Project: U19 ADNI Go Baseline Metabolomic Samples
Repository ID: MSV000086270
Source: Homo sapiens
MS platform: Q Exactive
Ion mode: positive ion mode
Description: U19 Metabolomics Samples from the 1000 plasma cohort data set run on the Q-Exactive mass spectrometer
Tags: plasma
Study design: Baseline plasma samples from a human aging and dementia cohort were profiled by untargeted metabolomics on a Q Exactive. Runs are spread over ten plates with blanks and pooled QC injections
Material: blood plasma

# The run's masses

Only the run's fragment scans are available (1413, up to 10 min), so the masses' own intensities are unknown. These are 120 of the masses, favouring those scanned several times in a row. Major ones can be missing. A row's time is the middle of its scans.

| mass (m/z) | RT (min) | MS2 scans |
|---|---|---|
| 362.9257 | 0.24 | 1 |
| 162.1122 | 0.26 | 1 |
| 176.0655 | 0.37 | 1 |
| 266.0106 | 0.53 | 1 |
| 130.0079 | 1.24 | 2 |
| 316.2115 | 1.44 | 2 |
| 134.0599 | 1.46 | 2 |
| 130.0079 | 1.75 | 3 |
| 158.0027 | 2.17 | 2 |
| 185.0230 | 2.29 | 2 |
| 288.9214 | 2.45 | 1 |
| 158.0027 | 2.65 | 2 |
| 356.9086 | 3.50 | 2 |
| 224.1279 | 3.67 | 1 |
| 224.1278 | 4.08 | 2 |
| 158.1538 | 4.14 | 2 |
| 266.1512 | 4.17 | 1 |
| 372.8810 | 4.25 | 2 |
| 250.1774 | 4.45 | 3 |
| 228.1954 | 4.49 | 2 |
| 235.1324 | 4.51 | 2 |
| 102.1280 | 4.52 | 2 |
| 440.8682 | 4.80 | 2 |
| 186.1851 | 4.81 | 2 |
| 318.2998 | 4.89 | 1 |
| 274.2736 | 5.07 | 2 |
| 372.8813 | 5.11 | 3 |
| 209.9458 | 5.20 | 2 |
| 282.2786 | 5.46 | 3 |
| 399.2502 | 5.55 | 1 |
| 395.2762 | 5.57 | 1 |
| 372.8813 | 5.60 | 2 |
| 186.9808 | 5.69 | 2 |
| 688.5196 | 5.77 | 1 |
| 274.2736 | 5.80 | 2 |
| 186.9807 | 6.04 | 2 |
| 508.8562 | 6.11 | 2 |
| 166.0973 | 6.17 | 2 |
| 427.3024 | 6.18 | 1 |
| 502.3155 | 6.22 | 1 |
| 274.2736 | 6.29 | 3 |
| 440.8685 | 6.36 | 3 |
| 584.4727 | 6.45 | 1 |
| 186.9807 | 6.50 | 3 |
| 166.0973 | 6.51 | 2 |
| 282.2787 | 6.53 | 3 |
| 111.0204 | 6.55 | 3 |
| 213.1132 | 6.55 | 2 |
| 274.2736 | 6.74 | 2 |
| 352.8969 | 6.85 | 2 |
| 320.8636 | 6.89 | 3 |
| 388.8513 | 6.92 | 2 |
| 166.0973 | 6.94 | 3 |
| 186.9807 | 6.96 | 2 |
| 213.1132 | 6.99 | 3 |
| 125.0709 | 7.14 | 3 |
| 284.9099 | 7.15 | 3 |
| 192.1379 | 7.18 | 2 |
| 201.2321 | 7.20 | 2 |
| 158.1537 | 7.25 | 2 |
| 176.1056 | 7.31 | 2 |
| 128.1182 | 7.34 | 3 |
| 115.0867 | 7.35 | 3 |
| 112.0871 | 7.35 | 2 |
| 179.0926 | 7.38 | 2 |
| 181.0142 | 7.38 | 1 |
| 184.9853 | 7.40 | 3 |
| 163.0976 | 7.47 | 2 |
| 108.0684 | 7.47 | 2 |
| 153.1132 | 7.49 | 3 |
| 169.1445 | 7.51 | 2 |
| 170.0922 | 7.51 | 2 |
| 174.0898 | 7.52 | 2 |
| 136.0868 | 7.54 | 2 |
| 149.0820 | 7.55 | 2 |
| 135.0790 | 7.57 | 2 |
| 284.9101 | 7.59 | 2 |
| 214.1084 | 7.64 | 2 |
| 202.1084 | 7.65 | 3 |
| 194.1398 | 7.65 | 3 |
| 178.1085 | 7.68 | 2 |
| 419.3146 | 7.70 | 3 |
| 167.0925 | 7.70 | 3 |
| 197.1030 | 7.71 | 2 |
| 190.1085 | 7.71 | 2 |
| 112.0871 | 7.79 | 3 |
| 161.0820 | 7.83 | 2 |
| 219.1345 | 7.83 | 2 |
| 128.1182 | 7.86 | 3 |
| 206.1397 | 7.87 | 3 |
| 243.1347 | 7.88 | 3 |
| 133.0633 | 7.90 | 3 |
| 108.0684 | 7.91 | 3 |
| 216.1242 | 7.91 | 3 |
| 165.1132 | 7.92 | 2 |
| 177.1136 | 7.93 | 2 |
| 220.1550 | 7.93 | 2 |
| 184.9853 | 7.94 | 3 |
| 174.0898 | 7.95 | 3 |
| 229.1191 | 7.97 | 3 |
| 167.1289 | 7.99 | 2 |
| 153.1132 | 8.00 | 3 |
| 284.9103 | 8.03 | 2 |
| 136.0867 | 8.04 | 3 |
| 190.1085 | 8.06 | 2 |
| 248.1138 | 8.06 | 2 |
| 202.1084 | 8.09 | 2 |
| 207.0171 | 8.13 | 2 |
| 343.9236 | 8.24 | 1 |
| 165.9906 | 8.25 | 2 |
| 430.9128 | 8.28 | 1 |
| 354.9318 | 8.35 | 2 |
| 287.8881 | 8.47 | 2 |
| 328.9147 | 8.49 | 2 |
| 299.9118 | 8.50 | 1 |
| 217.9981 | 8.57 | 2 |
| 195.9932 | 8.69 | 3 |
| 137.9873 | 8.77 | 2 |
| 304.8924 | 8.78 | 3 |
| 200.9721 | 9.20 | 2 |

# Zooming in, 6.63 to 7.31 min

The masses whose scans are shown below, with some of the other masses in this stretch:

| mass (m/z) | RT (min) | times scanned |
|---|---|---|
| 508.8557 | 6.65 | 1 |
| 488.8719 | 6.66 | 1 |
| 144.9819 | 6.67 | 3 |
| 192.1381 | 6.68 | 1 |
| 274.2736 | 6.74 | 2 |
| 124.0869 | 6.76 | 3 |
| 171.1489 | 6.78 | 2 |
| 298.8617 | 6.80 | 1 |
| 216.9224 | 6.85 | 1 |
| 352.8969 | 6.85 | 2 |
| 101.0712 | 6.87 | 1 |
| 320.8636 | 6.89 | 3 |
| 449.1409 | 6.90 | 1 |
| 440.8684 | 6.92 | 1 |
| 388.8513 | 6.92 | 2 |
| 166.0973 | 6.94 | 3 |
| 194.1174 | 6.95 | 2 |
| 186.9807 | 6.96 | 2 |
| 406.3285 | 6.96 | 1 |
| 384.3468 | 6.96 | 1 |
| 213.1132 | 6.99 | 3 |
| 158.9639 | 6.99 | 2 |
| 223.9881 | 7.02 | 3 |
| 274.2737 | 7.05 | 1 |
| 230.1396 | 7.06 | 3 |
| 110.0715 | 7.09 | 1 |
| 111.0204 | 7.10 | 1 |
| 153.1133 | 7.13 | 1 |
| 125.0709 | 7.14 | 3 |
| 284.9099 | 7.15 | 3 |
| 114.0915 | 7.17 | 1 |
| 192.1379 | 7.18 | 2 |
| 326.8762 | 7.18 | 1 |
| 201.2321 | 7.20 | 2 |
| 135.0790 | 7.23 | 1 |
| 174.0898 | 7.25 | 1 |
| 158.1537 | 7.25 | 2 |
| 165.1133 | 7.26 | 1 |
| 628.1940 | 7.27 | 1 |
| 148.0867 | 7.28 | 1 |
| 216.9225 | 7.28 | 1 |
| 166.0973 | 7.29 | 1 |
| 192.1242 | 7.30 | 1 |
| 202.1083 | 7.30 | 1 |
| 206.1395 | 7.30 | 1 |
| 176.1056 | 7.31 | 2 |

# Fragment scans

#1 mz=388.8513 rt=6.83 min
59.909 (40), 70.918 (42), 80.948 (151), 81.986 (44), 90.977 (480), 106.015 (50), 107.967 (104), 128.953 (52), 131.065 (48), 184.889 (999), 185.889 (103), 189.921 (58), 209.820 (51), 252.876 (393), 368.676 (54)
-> Reads as inorganic or metal-containing ion.

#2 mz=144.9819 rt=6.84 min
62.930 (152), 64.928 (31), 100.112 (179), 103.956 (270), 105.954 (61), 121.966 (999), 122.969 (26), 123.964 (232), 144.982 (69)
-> Reads as inorganic or metal-containing ion.

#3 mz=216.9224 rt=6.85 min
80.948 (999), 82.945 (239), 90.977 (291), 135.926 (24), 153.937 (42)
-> Reads as salt cluster ion (C2O2ClF3Na3+).

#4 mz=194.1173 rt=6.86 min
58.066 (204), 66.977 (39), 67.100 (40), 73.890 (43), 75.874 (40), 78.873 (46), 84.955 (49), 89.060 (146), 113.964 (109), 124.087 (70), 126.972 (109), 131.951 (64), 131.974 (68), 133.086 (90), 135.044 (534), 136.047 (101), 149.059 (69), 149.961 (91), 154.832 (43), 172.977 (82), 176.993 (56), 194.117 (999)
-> Tentative composition C11H16NO2+.
Ranked candidates for C11H16NO2 [M]+:
  28% (3-carboxyphenyl)methyl-trimethylazanium, C[N+](C)(C)Cc1cccc(C(=O)O)c1
  5% (4-carboxyphenyl)methyl-trimethylazanium, C[N+](C)(C)Cc1ccc(C(=O)O)cc1
  67% not listed
Peak formulas, by exact mass:
  194.117 precursor
  149.059 C9H9O2+
  135.044 C8H7O2+
  58.066 C3H8N+

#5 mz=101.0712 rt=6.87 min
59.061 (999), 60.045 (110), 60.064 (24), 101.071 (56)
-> C4H9N2O+; most likely C4H8N2O as [M+H]+. No structure assigned.
Ranked candidates for C4H8N2O [M+H]+:
  20% N-(1-aminoethylidene)acetamide, CC(=O)N=C(C)N
  5% N-(methyliminomethyl)acetamide, CN=CNC(C)=O
  75% not listed
Peak formulas, by exact mass:
  101.071 precursor
  60.045 C2H6NO+
  59.061 C2H7N2+

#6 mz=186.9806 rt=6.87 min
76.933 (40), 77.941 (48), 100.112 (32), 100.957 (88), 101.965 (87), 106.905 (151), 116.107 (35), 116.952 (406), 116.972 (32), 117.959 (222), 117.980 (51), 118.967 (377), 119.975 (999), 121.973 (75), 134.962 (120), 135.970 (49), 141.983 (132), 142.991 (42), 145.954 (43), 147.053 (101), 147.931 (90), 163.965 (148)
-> Reads as inorganic or metal-containing ion.

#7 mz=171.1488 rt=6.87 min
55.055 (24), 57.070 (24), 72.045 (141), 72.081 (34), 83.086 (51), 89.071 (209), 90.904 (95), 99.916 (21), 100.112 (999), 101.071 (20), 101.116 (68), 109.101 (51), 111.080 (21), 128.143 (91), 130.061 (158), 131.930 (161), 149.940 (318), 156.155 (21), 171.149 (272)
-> C9H19N2O+; most likely C9H18N2O as [M+H]+. No structure assigned.
Ranked candidates for C9H18N2O [M+H]+:
  21% 2-amino-N-cyclohexylpropanamide, CC(N)C(=O)NC1CCCCC1
  79% not listed
Peak formulas, by exact mass:
  171.149 precursor
  128.143 C8H18N+
  109.101 C8H13+
  100.112 C6H14N+
  89.071 C3H9N2O+
  83.086 C6H11+
  72.045 C3H6NO+

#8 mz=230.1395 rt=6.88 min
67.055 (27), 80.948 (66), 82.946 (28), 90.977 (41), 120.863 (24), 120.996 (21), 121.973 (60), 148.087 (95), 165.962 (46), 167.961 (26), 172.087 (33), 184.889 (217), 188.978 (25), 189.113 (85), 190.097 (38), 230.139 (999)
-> The ion is C12H16N5+. A better scan would help confirm this.

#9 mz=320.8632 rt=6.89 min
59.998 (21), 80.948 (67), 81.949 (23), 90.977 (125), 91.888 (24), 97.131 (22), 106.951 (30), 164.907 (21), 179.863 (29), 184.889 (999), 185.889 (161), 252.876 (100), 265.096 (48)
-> Reads as inorganic or metal-containing ion.

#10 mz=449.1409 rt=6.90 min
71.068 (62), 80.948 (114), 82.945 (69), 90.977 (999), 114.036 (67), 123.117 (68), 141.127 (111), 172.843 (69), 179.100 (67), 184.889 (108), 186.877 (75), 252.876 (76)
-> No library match. No confident formula. Low-mass fragments fit 141.127 C9H17O+, 123.117 C9H15+.

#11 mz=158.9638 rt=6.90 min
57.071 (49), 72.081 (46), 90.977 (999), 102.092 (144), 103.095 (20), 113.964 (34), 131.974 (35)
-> Reads as salt cluster ion.

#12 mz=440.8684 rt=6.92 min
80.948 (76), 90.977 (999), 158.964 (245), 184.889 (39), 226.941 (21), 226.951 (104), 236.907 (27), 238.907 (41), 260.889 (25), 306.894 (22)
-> Reads as inorganic or metal-containing ion.

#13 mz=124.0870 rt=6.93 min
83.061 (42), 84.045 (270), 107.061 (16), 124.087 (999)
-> Tentative composition C6H10N3+.

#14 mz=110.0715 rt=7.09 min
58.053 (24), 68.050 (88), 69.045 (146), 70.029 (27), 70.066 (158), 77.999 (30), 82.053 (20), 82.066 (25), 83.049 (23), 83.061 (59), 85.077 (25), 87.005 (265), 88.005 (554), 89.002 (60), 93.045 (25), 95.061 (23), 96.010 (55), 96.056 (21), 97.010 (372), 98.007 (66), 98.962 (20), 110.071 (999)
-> The ion is C5H8N3+. A better scan would help confirm this.

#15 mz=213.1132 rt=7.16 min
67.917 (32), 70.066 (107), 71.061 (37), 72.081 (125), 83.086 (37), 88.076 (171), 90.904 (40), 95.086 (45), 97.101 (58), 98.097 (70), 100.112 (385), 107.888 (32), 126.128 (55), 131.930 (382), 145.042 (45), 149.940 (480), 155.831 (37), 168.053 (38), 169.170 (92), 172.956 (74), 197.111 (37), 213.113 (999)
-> Reads as inorganic or metal-containing ion. A better scan would help confirm this.

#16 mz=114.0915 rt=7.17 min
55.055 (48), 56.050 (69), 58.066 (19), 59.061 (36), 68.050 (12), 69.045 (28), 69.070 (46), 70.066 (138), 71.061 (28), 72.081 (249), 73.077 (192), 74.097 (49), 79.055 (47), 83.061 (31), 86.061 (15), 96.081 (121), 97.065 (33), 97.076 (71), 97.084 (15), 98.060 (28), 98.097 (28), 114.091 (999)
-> C6H12NO+; most likely C6H11NO as [M+H]+. No structure assigned.
Peak formulas, by exact mass:
  114.091 precursor
  98.060 C5H8NO+
  97.065 C6H9O+
  96.081 C6H10N+
  86.061 C4H8NO+
  79.055 C6H7+
  72.081 C4H10N+
  70.066 C4H8N+
  69.070 C5H9+
  68.050 C4H6N+
  58.066 C3H8N+
  56.050 C3H6N+
  55.055 C4H7+

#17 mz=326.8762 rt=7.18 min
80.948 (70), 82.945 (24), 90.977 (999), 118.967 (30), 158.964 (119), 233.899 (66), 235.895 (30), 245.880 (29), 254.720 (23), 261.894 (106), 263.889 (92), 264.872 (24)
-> Reads as salt cluster ion (C2H6O6Cl2Na4K+).

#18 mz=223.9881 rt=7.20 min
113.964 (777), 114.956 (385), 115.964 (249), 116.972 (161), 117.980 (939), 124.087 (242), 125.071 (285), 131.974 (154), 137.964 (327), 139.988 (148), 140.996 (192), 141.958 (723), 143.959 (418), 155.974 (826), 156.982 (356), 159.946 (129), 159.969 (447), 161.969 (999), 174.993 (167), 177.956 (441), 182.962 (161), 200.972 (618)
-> Reads as inorganic or metal-containing ion.

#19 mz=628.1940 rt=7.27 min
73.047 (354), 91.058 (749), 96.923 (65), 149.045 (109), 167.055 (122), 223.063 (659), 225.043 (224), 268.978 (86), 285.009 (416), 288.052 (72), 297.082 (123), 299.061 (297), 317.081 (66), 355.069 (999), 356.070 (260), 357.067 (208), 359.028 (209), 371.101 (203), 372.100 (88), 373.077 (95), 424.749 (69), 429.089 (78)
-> Reads as siloxane background ion.

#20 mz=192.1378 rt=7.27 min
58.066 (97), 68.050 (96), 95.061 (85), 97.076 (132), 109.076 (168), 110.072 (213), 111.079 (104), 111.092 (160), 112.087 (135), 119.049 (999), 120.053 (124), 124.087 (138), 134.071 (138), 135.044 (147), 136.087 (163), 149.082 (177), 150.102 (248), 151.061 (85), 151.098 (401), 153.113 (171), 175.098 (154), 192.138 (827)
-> The ion is C12H18NO+.

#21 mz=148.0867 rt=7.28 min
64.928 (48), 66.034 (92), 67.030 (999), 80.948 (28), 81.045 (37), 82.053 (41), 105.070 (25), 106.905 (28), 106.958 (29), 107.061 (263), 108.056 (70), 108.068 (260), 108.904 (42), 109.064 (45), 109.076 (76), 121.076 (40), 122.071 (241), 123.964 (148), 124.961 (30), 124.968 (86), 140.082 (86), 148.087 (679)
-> Tentative composition C8H10N3+.
Peak formulas, by exact mass:
  148.087 precursor
  122.071 C6H8N3+
  121.076 C7H9N2+
  109.076 C6H9N2+
  108.068 C6H8N2+•
  108.056 C5H6N3+
  107.061 C6H7N2+
  67.030 C3H3N2+
  66.034 C4H4N+

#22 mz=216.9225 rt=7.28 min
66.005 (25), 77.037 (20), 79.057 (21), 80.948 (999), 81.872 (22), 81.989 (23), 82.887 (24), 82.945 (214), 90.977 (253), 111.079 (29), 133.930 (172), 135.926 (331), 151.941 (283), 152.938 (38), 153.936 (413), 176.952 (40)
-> Reads as inorganic or metal-containing ion.

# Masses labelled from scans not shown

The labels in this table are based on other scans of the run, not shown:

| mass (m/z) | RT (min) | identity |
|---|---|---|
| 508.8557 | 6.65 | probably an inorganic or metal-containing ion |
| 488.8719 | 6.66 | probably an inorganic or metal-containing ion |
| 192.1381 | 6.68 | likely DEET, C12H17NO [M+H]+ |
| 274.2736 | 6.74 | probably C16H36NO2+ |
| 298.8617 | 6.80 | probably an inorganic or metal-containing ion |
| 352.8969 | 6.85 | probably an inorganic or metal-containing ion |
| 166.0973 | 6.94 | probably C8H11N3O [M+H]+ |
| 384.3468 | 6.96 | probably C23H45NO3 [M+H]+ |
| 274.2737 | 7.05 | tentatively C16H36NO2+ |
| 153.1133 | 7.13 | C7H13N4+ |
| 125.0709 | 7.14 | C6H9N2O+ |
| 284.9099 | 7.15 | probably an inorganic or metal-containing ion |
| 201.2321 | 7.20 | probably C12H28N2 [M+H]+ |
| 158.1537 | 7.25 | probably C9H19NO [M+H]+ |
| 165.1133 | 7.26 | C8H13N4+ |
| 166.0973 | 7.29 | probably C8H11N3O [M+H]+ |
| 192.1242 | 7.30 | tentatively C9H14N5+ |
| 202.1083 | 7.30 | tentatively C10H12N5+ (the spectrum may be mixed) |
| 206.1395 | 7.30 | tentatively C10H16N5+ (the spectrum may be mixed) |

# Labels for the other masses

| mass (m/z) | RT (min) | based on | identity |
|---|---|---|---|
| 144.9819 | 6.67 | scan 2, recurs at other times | probably an inorganic or metal-containing ion (perhaps background, or a peak's tail) |
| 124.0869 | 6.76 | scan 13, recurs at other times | tentatively C6H10N3+ (perhaps background, or a peak's tail) |
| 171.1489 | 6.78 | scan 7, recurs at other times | probably C9H18N2O [M+H]+ (perhaps background, or a peak's tail) |
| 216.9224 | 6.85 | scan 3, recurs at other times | probably a salt cluster ion (perhaps background, or a peak's tail) |
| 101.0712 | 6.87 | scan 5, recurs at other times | probably C4H8N2O [M+H]+ (perhaps background, or a peak's tail) |
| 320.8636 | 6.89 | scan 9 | probably an inorganic or metal-containing ion |
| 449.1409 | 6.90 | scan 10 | unknown |
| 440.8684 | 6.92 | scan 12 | probably an inorganic or metal-containing ion |
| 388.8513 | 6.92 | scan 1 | probably an inorganic or metal-containing ion |
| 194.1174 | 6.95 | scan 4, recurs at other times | tentatively C11H16NO2+ (perhaps background, or a peak's tail) |
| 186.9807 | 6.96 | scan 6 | probably an inorganic or metal-containing ion |
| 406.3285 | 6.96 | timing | probably [M+Na]+ of the molecule that gives 384.3468 (C23H45NO3) |
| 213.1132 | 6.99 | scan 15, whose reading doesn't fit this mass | unknown |
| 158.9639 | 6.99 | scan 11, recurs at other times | probably a salt cluster ion (perhaps background, or a peak's tail) |
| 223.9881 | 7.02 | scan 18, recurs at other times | probably an inorganic or metal-containing ion (perhaps background, or a peak's tail) |
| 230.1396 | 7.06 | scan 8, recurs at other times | probably C12H16N5+ (perhaps background, or a peak's tail) |
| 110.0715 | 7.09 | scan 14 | probably C5H8N3+ |
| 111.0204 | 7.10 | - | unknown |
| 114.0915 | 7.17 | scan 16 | probably C6H11NO [M+H]+ |
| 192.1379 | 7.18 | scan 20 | probably C12H18NO+ |
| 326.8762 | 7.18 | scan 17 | probably a salt cluster ion |
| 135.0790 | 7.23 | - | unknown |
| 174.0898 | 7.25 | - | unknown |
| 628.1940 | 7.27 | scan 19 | probably a siloxane background ion |
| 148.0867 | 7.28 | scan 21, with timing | probably [M+H-H2O]+ of the molecule that gives 166.0973 (C8H11N3O) |
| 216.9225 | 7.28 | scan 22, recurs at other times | probably an inorganic or metal-containing ion (perhaps background, or a peak's tail) |
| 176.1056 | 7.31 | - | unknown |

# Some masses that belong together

- At 6.96 min, 2 masses probably come from one molecule, C23H45NO3: 384.3468 [M+H]+ and 406.3285 [M+Na]+.
- At 7.29 min, 2 masses probably come from one molecule, C8H11N3O: 166.0973 [M+H]+ and 148.0867 [M+H-H2O]+.